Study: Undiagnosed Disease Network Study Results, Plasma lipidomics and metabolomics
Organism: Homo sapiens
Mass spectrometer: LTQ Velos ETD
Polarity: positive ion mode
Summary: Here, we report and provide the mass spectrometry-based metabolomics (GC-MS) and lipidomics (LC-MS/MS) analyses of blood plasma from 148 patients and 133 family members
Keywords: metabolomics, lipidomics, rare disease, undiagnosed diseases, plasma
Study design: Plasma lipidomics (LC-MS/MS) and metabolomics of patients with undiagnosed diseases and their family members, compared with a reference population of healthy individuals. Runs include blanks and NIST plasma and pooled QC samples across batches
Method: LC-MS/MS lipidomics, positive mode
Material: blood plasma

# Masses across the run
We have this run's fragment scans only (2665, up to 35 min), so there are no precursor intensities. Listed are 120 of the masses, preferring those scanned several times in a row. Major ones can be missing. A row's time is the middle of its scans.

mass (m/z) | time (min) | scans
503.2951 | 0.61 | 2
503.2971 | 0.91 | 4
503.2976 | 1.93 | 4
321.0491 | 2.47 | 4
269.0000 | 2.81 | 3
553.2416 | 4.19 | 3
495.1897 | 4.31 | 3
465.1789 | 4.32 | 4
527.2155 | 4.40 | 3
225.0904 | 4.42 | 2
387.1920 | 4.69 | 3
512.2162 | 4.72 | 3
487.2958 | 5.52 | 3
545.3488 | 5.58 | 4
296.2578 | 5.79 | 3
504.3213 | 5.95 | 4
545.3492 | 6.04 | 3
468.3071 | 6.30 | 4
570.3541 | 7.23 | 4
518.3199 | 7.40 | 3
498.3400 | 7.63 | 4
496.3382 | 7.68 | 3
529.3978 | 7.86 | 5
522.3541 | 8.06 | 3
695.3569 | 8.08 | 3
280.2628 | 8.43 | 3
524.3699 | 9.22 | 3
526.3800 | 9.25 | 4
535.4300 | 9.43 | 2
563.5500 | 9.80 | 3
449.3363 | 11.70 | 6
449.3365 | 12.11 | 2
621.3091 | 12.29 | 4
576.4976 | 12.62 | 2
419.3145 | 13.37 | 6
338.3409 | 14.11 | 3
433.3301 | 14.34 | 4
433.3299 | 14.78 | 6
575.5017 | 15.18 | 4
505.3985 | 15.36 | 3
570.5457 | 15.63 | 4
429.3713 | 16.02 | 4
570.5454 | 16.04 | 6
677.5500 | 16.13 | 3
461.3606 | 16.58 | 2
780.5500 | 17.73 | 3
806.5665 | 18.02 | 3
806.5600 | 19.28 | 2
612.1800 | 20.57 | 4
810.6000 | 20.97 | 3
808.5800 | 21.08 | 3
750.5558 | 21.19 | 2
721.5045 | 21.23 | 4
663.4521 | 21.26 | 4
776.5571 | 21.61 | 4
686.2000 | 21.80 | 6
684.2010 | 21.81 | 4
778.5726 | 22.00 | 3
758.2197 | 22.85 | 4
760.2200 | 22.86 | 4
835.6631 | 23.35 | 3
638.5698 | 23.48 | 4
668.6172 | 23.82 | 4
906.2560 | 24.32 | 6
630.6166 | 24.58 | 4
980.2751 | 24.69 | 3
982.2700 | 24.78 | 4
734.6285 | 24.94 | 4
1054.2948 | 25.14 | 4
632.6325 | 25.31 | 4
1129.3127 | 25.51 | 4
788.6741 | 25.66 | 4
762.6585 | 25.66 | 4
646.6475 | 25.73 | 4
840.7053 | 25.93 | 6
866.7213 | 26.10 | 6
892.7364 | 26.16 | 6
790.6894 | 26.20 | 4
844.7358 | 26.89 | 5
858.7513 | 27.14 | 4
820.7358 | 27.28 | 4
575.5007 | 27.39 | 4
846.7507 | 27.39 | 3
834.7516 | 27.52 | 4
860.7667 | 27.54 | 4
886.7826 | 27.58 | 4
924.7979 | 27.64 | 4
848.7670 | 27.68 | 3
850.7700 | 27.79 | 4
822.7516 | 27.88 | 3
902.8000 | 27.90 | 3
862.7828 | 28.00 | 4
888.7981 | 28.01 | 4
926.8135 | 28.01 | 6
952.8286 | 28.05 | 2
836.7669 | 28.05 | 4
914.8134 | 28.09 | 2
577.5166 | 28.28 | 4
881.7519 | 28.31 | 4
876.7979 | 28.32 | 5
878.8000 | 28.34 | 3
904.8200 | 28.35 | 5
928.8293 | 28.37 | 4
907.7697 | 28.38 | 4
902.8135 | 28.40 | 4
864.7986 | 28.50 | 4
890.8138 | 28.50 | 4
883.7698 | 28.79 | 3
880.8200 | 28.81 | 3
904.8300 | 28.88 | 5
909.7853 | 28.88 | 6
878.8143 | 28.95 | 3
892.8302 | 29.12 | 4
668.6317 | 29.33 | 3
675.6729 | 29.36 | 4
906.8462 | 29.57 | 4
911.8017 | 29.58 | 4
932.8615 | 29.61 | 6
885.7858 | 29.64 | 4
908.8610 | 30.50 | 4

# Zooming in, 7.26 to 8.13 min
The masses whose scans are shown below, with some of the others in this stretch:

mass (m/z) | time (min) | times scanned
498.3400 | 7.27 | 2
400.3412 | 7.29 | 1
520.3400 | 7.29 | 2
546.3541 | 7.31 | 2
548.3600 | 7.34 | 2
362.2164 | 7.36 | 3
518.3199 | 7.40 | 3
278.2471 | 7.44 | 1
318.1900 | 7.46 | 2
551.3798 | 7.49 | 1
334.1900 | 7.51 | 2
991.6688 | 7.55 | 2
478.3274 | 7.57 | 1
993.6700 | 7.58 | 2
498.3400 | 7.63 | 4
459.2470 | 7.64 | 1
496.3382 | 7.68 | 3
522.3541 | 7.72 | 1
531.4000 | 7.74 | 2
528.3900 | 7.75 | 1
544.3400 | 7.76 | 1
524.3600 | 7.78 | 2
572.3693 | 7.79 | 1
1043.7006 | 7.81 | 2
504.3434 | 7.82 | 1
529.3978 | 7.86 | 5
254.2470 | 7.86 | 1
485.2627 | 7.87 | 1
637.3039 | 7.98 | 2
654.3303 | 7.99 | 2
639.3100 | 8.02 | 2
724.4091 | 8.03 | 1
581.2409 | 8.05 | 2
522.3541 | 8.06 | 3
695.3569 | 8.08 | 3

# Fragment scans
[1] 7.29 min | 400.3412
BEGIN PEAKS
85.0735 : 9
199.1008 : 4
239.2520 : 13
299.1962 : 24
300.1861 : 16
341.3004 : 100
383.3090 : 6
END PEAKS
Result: Composition C23H46NO4+; not identified further. This scan alone may not settle the call.

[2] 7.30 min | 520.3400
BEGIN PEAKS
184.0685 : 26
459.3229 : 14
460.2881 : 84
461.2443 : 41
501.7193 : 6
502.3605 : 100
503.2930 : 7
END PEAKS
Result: Best ion formula, uncertain: C26H51NO7P+. This scan alone may not settle the call. Some main peaks are unassigned, so the spectrum may be mixed.

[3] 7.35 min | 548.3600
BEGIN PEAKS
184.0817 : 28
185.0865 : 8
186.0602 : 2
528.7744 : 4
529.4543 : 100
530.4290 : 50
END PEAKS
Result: Composition C28H53NO7P+; not identified further. The selected precursor is its M+2 isotope peak.

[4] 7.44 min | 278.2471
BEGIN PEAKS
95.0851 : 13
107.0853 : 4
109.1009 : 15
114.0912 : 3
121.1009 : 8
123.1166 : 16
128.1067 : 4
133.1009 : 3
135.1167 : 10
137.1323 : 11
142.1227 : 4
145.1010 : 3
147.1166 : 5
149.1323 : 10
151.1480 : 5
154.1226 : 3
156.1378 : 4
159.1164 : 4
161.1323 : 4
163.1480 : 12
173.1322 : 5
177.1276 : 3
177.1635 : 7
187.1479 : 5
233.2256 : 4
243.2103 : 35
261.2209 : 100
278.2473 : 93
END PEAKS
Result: Composition C18H32NO+; not identified further. Confidence 0.98.
Assigned peaks:
- 278.2473: precursor
- 261.2209: C18H29O+
- 243.2103: C18H27+
- 233.2256: C17H29+
- 177.1635: C13H21+
- 163.1480: C12H19+
- 161.1323: C12H17+
- 151.1480: C11H19+
- 149.1323: C11H17+
- 147.1166: C11H15+
- 137.1323: C10H17+
- 135.1167: C10H15+
- 123.1166: C9H15+
- 121.1009: C9H13+
- 109.1009: C8H13+
- 107.0853: C8H11+
- 95.0851: C7H11+

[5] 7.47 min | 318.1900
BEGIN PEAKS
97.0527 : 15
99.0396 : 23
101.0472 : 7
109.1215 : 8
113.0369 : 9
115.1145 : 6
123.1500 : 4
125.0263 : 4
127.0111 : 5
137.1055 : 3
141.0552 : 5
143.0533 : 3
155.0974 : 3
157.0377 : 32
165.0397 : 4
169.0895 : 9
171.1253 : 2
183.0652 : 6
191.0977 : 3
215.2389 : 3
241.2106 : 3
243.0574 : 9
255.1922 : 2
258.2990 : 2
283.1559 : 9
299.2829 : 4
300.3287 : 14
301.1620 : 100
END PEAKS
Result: Composition C15H28NO6+; not identified further. This scan alone may not settle the call.

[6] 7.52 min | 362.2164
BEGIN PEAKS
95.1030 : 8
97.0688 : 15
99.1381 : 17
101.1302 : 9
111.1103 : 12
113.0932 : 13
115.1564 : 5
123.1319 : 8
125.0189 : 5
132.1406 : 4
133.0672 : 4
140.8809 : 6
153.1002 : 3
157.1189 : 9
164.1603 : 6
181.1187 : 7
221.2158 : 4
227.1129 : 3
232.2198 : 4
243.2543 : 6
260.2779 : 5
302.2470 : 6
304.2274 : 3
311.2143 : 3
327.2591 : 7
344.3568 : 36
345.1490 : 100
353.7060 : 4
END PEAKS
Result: Composition C17H32NO7+; not identified further. This scan alone may not settle the call. Some main peaks are unassigned, so the spectrum may be mixed.

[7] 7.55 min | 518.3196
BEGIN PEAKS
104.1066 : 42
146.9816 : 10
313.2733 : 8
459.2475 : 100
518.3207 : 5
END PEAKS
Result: Probably LPC 16:0, C24H50NO7P, as [M+Na]+. Confidence 0.73.
Assigned peaks:
- 518.3207: precursor
- 459.2475: C21H41NaO7P+
- 313.2733: C19H37O3+
- 146.9816: C2H5NaO4P+
- 104.1066: C5H14NO+

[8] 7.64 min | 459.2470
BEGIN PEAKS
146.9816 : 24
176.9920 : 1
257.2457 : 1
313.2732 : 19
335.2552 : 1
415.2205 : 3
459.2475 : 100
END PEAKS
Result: [M+Na]+ of C21H41O7P; a weak lead is C=COP(=O)(O)OCC(O)COC(=O)CCCCCCCCCCCCCCC or something close to it. Confidence 0.51. Class: Glycerophospholipids.
Assigned peaks:
- 459.2475: precursor
- 415.2205: C19H37NaO6P+
- 313.2732: C19H37O3+
- 146.9816: C2H5NaO4P+
Structure candidates for C21H41O7P [M+Na]+, most likely first:
- C=COP(=O)(O)OCC(O)COC(=O)CCCCCCCCCCCCCCC, p=25%
- CCCCCCCCCCCCCCCC(=O)OCC(O)COP1(=O)OCCO1 (in silico), p=10%
- something else, p=65%

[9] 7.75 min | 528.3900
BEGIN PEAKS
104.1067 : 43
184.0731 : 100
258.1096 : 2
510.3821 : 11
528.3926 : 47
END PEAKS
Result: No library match. Candidate ion formulas, none certain: C28H55N3O4P+ 0.09. Small ions: 104.1067 C5H14NO+. Commonly read as 104.1067 (choline), though other structures fit.

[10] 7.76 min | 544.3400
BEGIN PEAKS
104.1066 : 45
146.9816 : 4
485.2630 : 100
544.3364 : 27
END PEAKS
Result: Best ion formula, uncertain: C28H51NO7P+.

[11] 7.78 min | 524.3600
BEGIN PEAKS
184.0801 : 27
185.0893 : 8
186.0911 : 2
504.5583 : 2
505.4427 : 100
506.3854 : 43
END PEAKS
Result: Best ion formula, uncertain: C26H53NO7P+. The selected precursor is its M+2 isotope peak.

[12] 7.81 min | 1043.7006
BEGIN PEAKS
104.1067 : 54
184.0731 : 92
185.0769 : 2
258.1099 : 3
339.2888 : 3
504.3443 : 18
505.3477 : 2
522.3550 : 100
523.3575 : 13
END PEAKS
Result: Composition C52H105N2O14P2+; not identified further. Confidence 0.99. Class: Glycerophospholipids.
Assigned peaks:
- 184.0731: C5H15NO4P+
- 104.1067: C5H14NO+

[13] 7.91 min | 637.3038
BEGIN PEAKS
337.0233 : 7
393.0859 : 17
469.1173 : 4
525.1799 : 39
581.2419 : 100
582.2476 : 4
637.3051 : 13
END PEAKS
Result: Best ion formula, uncertain: C33H51O8P2+. Another ion of the same compound would help confirm this. Confidence 0.61.
Assigned peaks:
- 637.3051: precursor
- 581.2419: C29H43O8P2+
- 525.1799: C25H35O8P2+
- 469.1173: C21H27O8P2+
- 393.0859: C15H23O8P2+
- 337.0233: C11H15O8P2+

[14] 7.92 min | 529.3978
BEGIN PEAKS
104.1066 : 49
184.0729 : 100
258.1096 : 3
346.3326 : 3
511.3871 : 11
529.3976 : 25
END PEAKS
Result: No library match. Candidate ion formulas, none certain: C32H53N2O4+ 0.83; C25H58N2O7P+ 0.15. The first would be C32H52N2O4 as [M+H]+. Under C32H53N2O4+: peaks explained: 511.3871 C32H51N2O3+, 104.1066 C5H14NO+. Losses from the precursor: H2O to 511.3871.

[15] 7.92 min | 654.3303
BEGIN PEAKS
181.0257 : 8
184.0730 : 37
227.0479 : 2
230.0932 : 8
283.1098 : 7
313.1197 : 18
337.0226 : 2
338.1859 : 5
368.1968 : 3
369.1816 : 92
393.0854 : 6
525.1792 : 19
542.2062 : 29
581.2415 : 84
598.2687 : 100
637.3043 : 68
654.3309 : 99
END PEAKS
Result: Best ion formula, uncertain: C33H54NO8P2+. This scan alone may not settle the call. Confidence 0.78.
Assigned peaks:
- 654.3309: precursor
- 637.3043: C33H51O8P2+
- 598.2687: C29H46NO8P2+
- 581.2415: C29H43O8P2+
- 542.2062: C25H38NO8P2+
- 525.1792: C25H35O8P2+
- 393.0854: C15H23O8P2+
- 369.1816: C19H30O5P+
- 338.1859: C18H29NO3P+
- 313.1197: C15H22O5P+
- 283.1098: C14H20O4P+
- 230.0932: C10H17NO3P+
- 184.0730: C5H15NO4P+
- 181.0257: C5H10O5P+

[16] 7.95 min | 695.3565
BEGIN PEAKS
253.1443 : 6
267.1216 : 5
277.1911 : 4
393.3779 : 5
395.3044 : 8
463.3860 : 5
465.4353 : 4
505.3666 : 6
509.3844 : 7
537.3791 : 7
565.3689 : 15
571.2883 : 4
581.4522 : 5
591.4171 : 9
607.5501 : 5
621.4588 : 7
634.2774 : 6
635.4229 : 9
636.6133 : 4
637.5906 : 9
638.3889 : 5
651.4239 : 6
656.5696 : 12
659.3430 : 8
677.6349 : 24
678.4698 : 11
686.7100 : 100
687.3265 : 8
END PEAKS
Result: Best ion formula, uncertain: C35H57N2O8P2+. Another ion of the same compound would help confirm this.

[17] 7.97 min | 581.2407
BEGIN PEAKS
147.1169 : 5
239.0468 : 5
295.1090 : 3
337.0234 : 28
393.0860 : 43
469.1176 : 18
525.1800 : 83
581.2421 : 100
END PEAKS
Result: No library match. Candidate ion formulas, none certain: C29H43O8P2+ 0.16. Losses from the precursor: C4H8 to 525.1800. Small ions: 147.1169 C11H15+.

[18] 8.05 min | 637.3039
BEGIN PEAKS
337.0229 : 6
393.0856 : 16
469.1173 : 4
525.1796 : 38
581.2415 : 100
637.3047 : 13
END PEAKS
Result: Best ion formula, uncertain: C33H51O8P2+. Another ion of the same compound would help confirm this. Confidence 0.71.
Assigned peaks:
- 637.3047: precursor
- 581.2415: C29H43O8P2+
- 525.1796: C25H35O8P2+
- 469.1173: C21H27O8P2+
- 393.0856: C15H23O8P2+
- 337.0229: C11H15O8P2+

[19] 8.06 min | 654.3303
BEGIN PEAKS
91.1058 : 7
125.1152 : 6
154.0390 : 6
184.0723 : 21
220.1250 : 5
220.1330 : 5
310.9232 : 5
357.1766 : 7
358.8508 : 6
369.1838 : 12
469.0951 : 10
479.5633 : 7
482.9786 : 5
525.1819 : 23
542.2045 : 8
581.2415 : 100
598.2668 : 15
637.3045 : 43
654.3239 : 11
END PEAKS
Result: Best ion formula, uncertain: C33H54NO8P2+. Confidence 0.62.
Assigned peaks:
- 654.3239: precursor
- 637.3045: C33H51O8P2+
- 598.2668: C29H46NO8P2+
- 581.2415: C29H43O8P2+
- 542.2045: C25H38NO8P2+
- 220.1330: C13H18NO2+
- 184.0723: C5H15NO4P+

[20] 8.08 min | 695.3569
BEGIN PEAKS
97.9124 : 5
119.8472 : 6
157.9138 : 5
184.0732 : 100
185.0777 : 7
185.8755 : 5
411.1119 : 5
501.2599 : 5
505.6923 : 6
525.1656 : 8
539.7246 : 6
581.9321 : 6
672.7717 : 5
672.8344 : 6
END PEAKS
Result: Best ion formula, uncertain: C35H57N2O8P2+. Another ion of the same compound would help confirm this. Confidence 0.59.
Assigned peaks:
- 411.1119: C19H25O6P2+
- 184.0732: C5H15NO4P+

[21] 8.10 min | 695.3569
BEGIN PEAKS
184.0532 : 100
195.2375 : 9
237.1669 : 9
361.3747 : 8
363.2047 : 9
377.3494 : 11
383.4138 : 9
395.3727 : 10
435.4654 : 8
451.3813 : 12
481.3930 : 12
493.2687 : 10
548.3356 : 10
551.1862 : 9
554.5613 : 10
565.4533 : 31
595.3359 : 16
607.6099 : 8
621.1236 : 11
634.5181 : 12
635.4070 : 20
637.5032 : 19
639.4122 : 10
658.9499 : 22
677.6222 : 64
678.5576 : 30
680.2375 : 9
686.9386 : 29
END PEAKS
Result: Best ion formula, uncertain: C35H57N2O8P2+. Another ion of the same compound would help confirm this.

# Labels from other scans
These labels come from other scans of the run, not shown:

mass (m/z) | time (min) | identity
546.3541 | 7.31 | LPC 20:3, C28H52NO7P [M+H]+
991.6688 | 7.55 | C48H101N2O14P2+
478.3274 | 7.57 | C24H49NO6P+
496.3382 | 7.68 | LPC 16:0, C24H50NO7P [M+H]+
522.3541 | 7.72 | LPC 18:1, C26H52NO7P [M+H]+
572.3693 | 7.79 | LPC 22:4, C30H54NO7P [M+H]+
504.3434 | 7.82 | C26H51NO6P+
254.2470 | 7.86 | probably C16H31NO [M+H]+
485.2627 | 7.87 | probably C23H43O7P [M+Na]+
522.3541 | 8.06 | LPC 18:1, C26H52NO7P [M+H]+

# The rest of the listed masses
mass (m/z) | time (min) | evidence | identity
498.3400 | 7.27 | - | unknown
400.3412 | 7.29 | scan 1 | probably C23H46NO4+
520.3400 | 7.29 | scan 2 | tentatively C26H51NO7P+ (the spectrum may be mixed)
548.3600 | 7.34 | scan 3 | perhaps an isotope peak of C28H53NO7P+
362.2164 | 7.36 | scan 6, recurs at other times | probably C17H32NO7+ (the spectrum may be mixed) (perhaps background, or a peak's tail)
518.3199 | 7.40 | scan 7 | likely LPC 16:0, C24H50NO7P [M+Na]+
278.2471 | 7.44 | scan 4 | C18H32NO+
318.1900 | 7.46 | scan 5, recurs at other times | probably C15H28NO6+ (perhaps background, or a peak's tail)
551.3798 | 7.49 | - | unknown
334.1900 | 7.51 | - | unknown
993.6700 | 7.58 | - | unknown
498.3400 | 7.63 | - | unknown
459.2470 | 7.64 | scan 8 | tentatively C=COP(=O)(O)OCC(O)COC(=O)CCCCCCCCCCCCCCC or an isomer, C21H41O7P [M+Na]+
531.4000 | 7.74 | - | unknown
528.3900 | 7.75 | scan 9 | unknown
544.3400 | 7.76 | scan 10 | tentatively C28H51NO7P+
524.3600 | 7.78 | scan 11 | perhaps an isotope peak of C26H53NO7P+
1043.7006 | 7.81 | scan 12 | C52H105N2O14P2+
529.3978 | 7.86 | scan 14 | unknown
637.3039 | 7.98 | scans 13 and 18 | tentatively C33H51O8P2+
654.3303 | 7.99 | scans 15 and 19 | tentatively C33H54NO8P2+
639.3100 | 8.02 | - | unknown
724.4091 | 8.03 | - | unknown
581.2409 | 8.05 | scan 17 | unknown
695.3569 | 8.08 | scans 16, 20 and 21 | tentatively C35H57N2O8P2+